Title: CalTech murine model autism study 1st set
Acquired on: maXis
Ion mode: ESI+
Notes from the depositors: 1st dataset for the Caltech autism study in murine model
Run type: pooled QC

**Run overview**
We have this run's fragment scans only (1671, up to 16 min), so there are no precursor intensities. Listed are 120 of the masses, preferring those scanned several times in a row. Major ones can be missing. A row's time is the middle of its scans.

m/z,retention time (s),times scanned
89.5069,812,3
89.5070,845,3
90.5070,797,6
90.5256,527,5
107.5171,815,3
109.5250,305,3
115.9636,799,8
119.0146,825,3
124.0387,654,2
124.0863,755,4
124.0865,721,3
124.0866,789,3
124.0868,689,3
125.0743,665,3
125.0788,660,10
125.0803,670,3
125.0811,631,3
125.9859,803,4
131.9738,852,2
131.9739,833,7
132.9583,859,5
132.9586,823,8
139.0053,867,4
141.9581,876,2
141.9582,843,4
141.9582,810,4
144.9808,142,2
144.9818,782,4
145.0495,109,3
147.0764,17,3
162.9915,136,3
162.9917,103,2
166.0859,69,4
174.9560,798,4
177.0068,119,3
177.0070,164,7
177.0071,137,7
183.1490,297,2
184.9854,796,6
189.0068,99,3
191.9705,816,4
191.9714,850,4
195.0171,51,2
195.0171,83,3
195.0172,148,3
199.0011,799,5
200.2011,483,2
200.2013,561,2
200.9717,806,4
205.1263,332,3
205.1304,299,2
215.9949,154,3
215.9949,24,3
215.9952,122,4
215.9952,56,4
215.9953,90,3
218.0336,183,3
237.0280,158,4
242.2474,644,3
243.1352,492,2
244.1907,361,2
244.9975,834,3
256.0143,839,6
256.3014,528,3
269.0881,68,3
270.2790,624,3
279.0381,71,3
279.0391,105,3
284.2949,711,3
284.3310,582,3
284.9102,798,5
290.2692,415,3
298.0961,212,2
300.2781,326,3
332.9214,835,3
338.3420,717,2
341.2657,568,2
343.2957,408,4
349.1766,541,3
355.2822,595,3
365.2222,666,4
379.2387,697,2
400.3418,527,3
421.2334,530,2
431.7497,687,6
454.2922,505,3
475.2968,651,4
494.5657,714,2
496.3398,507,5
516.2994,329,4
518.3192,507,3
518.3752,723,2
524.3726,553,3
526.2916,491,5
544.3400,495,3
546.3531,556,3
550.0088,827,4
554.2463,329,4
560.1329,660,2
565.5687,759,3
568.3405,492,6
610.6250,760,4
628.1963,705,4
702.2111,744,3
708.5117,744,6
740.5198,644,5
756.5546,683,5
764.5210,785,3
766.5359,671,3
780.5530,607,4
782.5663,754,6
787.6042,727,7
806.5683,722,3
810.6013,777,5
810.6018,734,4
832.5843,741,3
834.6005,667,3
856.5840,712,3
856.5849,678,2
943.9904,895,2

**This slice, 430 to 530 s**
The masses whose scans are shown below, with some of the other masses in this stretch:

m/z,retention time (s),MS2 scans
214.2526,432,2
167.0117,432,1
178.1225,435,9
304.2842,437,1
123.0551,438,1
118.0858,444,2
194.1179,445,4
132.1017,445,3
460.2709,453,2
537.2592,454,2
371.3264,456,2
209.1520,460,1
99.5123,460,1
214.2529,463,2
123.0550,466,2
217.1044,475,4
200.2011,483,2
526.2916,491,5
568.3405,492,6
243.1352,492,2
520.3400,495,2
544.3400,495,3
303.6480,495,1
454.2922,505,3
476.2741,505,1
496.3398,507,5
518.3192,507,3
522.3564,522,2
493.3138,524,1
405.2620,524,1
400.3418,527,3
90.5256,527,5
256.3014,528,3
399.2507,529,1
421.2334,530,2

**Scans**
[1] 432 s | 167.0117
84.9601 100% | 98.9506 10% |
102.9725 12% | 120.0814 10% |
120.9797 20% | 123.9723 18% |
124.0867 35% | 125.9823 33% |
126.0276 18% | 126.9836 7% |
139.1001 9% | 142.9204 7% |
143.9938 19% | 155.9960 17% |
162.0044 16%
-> Reads as inorganic or metal-containing ion. Estimated probability 0.80.

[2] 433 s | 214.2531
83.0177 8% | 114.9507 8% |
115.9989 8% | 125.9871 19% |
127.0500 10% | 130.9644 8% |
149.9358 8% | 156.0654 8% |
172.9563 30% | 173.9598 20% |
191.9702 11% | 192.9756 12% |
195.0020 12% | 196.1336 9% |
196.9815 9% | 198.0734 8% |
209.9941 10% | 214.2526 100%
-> Best ion formula, uncertain: C14H32N+. Much of the strong signal is not assigned to this ion.

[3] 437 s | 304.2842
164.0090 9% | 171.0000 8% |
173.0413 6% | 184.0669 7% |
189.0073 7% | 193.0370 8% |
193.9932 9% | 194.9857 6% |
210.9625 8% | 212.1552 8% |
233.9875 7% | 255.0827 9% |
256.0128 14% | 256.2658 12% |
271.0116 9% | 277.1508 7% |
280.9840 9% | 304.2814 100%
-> Best ion formula, uncertain: C17H38NO3+. A better scan would help confirm this.

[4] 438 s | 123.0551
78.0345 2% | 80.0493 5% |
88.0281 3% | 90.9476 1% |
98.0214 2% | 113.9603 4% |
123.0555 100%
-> [M+H]+ of C6H6N2O; best candidate, uncertain: Nicotinamide, NC(=O)c1cccnc1.

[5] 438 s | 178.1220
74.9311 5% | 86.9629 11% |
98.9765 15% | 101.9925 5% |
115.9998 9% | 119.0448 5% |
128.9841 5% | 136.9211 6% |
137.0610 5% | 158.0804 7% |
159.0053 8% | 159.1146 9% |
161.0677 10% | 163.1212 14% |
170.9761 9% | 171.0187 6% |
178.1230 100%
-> Best ion formula, uncertain: C11H16NO+. A better scan would help confirm this.

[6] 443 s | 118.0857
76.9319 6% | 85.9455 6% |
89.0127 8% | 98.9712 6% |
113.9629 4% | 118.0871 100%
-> Best ion formula, uncertain: C5H12NO2+.

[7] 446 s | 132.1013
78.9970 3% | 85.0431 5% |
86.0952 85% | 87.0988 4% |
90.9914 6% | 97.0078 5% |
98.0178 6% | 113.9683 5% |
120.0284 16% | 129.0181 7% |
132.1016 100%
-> Likely formula C6H13NO2 ([M+H]+, ion C6H14NO2+). A better scan would help confirm this. Estimated probability 0.93.
Peak assignments:
  132.1016 precursor
  86.0952 C5H12N+ loss of CH2O2
Chance of each structure for C6H13NO2 [M+H]+:
  Leucine, CC(C)CC(N)C(=O)O, p=0.39
  Isoleucine, CCC(C)C(N)C(=O)O, p=0.11
  not listed, p=0.50

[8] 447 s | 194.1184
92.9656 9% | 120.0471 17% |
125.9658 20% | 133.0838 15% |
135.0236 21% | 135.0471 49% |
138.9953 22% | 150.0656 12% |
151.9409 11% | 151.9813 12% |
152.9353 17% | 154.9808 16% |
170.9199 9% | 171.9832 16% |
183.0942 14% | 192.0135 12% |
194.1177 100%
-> Best ion formula, uncertain: C11H16NO2+. A better scan would help confirm this. Much of the strong signal is not assigned to this ion.

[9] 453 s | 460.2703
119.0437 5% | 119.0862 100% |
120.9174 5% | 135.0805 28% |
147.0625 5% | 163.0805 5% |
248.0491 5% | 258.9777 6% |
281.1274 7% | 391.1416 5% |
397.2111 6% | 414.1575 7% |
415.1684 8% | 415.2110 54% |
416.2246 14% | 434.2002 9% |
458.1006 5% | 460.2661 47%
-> Mass differences fit C2H7N to 415.2110. No formula scored well. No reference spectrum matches.

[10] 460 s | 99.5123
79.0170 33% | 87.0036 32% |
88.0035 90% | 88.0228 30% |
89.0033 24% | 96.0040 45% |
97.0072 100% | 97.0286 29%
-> No formula scored well. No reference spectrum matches.

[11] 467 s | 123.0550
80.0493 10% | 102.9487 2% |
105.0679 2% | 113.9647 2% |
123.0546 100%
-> Likely formula C6H6N2O ([M+H]+, ion C6H7N2O+). Estimated probability 0.98.
Peak assignments:
  123.0546 precursor
  80.0493 C5H6N+ loss of HNCO
Chance of each structure for C6H6N2O [M+H]+:
  Nicotinamide, NC(=O)c1cccnc1, p=0.32
  Isonicotinamide, NC(=O)c1ccncc1, p=0.08
  4H-pyrrolo[1,2-e][1,2,5]oxadiazine, C1=NOc2cccn2C1, p=0.05
  not listed, p=0.55

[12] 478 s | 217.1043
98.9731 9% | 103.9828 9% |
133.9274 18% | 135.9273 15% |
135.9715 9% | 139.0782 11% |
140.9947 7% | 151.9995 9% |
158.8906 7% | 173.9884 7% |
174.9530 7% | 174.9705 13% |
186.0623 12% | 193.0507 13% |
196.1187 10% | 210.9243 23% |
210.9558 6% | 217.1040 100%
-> Mass differences fit CH5N to 186.0623. No formula scored well. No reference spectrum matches.

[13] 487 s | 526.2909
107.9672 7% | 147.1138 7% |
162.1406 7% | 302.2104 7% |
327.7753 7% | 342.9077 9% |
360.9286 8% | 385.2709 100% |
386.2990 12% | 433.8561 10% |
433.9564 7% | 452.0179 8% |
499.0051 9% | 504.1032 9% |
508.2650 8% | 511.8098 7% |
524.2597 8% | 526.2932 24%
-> Level 3: LPE 22:6 | C27H44NO7P | [M+H]+. Double-bond position and branching are not determined.
Peak assignments:
  526.2932 precursor
  302.2104 C19H28NO2+

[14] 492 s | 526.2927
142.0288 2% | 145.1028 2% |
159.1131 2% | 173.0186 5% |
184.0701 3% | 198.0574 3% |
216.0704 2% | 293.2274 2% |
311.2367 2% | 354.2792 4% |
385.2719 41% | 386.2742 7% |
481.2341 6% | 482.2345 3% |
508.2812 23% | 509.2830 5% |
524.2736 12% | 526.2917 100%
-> Composition C27H45NO7P+; not identified further. Estimated probability 1.00. Likely class: Glycerophospholipids.
Peak assignments:
  526.2917 precursor
  508.2812 C27H43NO6P+ loss of H2O
  481.2341 C25H38O7P+ loss of C2H7N
  385.2719 C25H37O3+ loss of C2H8NO4P
  354.2792 C24H36NO+ loss of C3H9O6P
  311.2367 C22H31O+
  293.2274 C22H29+

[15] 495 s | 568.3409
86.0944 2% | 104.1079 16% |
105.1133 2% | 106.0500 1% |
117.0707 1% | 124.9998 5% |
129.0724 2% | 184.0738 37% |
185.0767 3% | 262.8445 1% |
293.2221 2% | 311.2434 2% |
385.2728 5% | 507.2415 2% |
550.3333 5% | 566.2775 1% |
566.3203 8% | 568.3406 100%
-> Fragments are those of a lysophosphatidylcholine. Mass fits LPC 22:6, C30H50NO7P, as [M+H]+. The chain is known only by its carbons and double bonds.
Peak assignments:
  568.3406 precursor
  293.2221 C15H34O3P+
  124.9998 C2H6O4P+

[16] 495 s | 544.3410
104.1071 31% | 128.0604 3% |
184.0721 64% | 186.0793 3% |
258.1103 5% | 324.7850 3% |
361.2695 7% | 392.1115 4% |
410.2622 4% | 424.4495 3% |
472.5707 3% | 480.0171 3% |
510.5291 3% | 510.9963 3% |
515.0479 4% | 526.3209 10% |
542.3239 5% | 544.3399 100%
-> Fragments are those of a lysophosphatidylcholine. Mass fits LPC 20:4, C28H50NO7P, as [M+H]+. The chain is known only by its carbons and double bonds.
Peak assignments:
  544.3399 precursor
  184.0721 C5H15NO4P+
  104.1071 C5H14NO+

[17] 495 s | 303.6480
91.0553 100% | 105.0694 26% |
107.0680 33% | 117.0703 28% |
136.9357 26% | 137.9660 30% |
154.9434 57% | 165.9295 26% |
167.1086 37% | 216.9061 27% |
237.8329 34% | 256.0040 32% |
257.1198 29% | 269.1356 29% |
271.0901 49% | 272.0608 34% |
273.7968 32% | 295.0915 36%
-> No formula scored well. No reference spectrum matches.

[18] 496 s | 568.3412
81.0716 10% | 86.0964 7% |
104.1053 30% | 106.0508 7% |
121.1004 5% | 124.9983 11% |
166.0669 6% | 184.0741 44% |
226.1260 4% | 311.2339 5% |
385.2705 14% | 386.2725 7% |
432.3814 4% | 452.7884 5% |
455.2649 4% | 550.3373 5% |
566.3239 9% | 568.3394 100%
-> Fragments are those of a lysophosphatidylcholine. Mass fits LPC 22:6, C30H50NO7P, as [M+H]+.
Peak assignments:
  568.3394 precursor
  432.3814 C28H50NO2+ loss of C2HO5P
  124.9983 C2H6O4P+
  121.1004 C9H13+
  86.0964 C5H12N+

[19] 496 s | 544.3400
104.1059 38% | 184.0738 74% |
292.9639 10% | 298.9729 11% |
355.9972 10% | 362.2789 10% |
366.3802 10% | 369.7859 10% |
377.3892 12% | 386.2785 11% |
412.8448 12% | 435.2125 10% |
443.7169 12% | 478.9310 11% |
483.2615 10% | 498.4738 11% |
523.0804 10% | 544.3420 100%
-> [M+H]+ of LPC 20:4, C28H50NO7P (rule-based lipid annotation). Double-bond position and branching are not determined.
Peak assignments:
  544.3420 precursor
  386.2785 C21H41NO3P+ loss of C7H10O4
  362.2789 C19H41NO3P+ loss of C9H10O4
  104.1059 C5H14NO+

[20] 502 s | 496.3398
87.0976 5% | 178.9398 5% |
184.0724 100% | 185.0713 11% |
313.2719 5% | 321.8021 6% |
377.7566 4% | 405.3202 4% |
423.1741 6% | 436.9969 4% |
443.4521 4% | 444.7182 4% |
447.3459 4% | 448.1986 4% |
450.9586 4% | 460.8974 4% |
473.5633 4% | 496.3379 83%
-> Composition C24H51NO7P+; not identified further. Estimated probability 0.99. Likely class: Glycerophospholipids.
Peak assignments:
  496.3379 precursor
  313.2719 C19H37O3+ loss of C5H14NO4P
  184.0724 C5H15NO4P+

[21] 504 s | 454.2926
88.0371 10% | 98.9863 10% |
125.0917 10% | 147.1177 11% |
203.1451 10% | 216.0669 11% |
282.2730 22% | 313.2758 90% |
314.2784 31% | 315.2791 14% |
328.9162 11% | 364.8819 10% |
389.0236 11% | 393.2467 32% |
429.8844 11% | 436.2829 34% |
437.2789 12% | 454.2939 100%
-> [M+H]+ of LPE 16:0, C21H44NO7P (rule-based lipid annotation). The spectrum gives chain length, not branching or attachment site.
Peak assignments:
  454.2939 precursor
  436.2829 C21H43NO6P+ loss of H2O

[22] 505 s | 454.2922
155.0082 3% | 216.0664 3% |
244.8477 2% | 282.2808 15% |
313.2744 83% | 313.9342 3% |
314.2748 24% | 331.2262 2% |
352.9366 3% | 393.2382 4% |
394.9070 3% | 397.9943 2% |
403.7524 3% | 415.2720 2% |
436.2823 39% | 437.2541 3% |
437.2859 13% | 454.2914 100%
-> lysophosphatidylethanolamine; LPE 16:0; C21H44NO7P; [M+H]+.
Peak assignments:
  454.2914 precursor
  436.2823 C21H43NO6P+ loss of H2O
  393.2382 C19H38O6P+ loss of C2H7NO
  313.2744 C19H37O3+ loss of C2H8NO4P

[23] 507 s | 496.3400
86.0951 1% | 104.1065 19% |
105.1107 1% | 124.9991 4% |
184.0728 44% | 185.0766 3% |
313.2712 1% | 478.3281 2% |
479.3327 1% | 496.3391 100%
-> lysophosphatidylcholine; LPC 16:0; C24H50NO7P; [M+H]+.
Peak assignments:
  496.3391 precursor
  478.3281 C24H49NO6P+ loss of H2O
  184.0728 C5H15NO4P+
  124.9991 C2H6O4P+
  104.1065 C5H14NO+

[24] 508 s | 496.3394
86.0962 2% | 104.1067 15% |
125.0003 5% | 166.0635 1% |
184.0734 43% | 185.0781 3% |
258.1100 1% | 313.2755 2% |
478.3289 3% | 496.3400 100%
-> lysophosphatidylcholine; LPC 16:0; C24H50NO7P; [M+H]+.
Peak assignments:
  496.3400 precursor
  478.3289 C24H49NO6P+ loss of H2O
  184.0734 C5H15NO4P+
  125.0003 C2H6O4P+
  104.1067 C5H14NO+
  86.0962 C5H12N+

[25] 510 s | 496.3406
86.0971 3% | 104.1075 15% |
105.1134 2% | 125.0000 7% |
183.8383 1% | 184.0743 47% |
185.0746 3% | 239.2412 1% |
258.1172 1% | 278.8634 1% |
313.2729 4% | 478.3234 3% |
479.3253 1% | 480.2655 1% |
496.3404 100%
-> [M+H]+ of LPC 16:0, C24H50NO7P (rule-based lipid annotation). Branching and the place of the chain on the backbone are not determined.
Peak assignments:
  496.3404 precursor
  313.2729 C19H37O3+ loss of C5H14NO4P
  125.0000 C2H6O4P+
  104.1075 C5H14NO+
  86.0971 C5H12N+

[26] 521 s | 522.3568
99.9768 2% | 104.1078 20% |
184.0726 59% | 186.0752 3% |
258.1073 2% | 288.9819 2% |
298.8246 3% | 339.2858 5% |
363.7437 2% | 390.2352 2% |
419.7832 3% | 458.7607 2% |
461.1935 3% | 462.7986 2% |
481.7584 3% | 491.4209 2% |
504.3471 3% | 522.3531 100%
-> Level 3: LPC 18:1 | C26H52NO7P | [M+H]+.
Peak assignments:
  522.3531 precursor
  339.2858 C21H39O3+ loss of C5H14NO4P
  184.0726 C5H15NO4P+

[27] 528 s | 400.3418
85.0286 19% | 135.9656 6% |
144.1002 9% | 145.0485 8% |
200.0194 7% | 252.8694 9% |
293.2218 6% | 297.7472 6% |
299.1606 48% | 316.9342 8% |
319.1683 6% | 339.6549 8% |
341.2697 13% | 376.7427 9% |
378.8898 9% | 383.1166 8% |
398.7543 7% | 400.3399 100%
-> [M+H]+ of CAR 16:0, C23H45NO4 (rule-based lipid annotation). Branching and the place of the chain on the backbone are not determined.
Peak assignments:
  400.3399 precursor
  341.2697 C20H37O4+ loss of C3H9N
  145.0485 C6H9O4+
  144.1002 C7H14NO2+
  85.0286 C4H5O2+

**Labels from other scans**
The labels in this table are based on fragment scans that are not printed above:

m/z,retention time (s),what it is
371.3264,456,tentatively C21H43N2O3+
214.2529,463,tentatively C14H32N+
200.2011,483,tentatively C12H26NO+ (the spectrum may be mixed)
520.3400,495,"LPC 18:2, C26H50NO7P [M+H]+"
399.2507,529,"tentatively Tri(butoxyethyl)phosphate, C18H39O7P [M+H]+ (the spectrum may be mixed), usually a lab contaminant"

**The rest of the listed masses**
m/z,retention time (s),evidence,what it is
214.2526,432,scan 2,tentatively C14H32N+ (the spectrum may be mixed)
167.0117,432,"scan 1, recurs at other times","probably an inorganic or metal-containing ion (perhaps background, or a peak's tail)"
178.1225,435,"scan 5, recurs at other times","tentatively C11H16NO+ (perhaps background, or a peak's tail)"
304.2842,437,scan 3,tentatively C17H38NO3+
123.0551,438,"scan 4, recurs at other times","tentatively Nicotinamide, C6H6N2O [M+H]+ (perhaps background, or a peak's tail)"
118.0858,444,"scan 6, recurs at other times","tentatively C5H12NO2+ (perhaps background, or a peak's tail)"
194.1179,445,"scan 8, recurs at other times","tentatively C11H16NO2+ (the spectrum may be mixed) (perhaps background, or a peak's tail)"
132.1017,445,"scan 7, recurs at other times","probably C6H13NO2 [M+H]+ (perhaps background, or a peak's tail)"
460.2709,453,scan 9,not assigned
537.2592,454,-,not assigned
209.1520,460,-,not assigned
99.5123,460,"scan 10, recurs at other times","not assigned (perhaps background, or a peak's tail)"
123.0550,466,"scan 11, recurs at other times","probably C6H6N2O [M+H]+ (perhaps background, or a peak's tail)"
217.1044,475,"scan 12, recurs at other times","not assigned (perhaps background, or a peak's tail)"
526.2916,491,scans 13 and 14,"LPE 22:6, C27H44NO7P [M+H]+"
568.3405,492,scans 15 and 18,"LPC 22:6, C30H50NO7P [M+H]+"
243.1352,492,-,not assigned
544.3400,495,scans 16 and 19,"LPC 20:4, C28H50NO7P [M+H]+"
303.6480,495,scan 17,not assigned
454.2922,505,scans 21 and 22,"LPE 16:0, C21H44NO7P [M+H]+"
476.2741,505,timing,probably [M+Na]+ of the molecule that gives 454.2922 (LPE 16:0)
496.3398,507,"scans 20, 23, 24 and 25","LPC 16:0, C24H50NO7P [M+H]+"
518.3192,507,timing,probably [M+Na]+ of the molecule that gives 496.3398 (LPC 16:0)
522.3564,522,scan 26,"LPC 18:1, C26H52NO7P [M+H]+"
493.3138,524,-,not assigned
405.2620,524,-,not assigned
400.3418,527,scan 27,"CAR 16:0, C23H45NO4 [M+H]+"
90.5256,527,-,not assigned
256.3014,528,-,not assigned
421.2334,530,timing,"probably [M+Na]+ of the molecule that gives 399.2507 (tentatively Tri(butoxyethyl)phosphate), usually a lab contaminant"

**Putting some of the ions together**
- At 505 s, 2 masses probably come from one molecule, LPE 16:0 (C21H44NO7P): 454.2922 [M+H]+ and 476.2741 [M+Na]+.
- At 507 s, 2 masses probably come from one molecule, LPC 16:0 (C24H50NO7P): 496.3398 [M+H]+ and 518.3192 [M+Na]+.
- At 529 s, 2 masses probably come from one molecule, tentatively Tri(butoxyethyl)phosphate (C18H39O7P), usually a lab contaminant: 399.2507 [M+H]+ and 421.2334 [M+Na]+.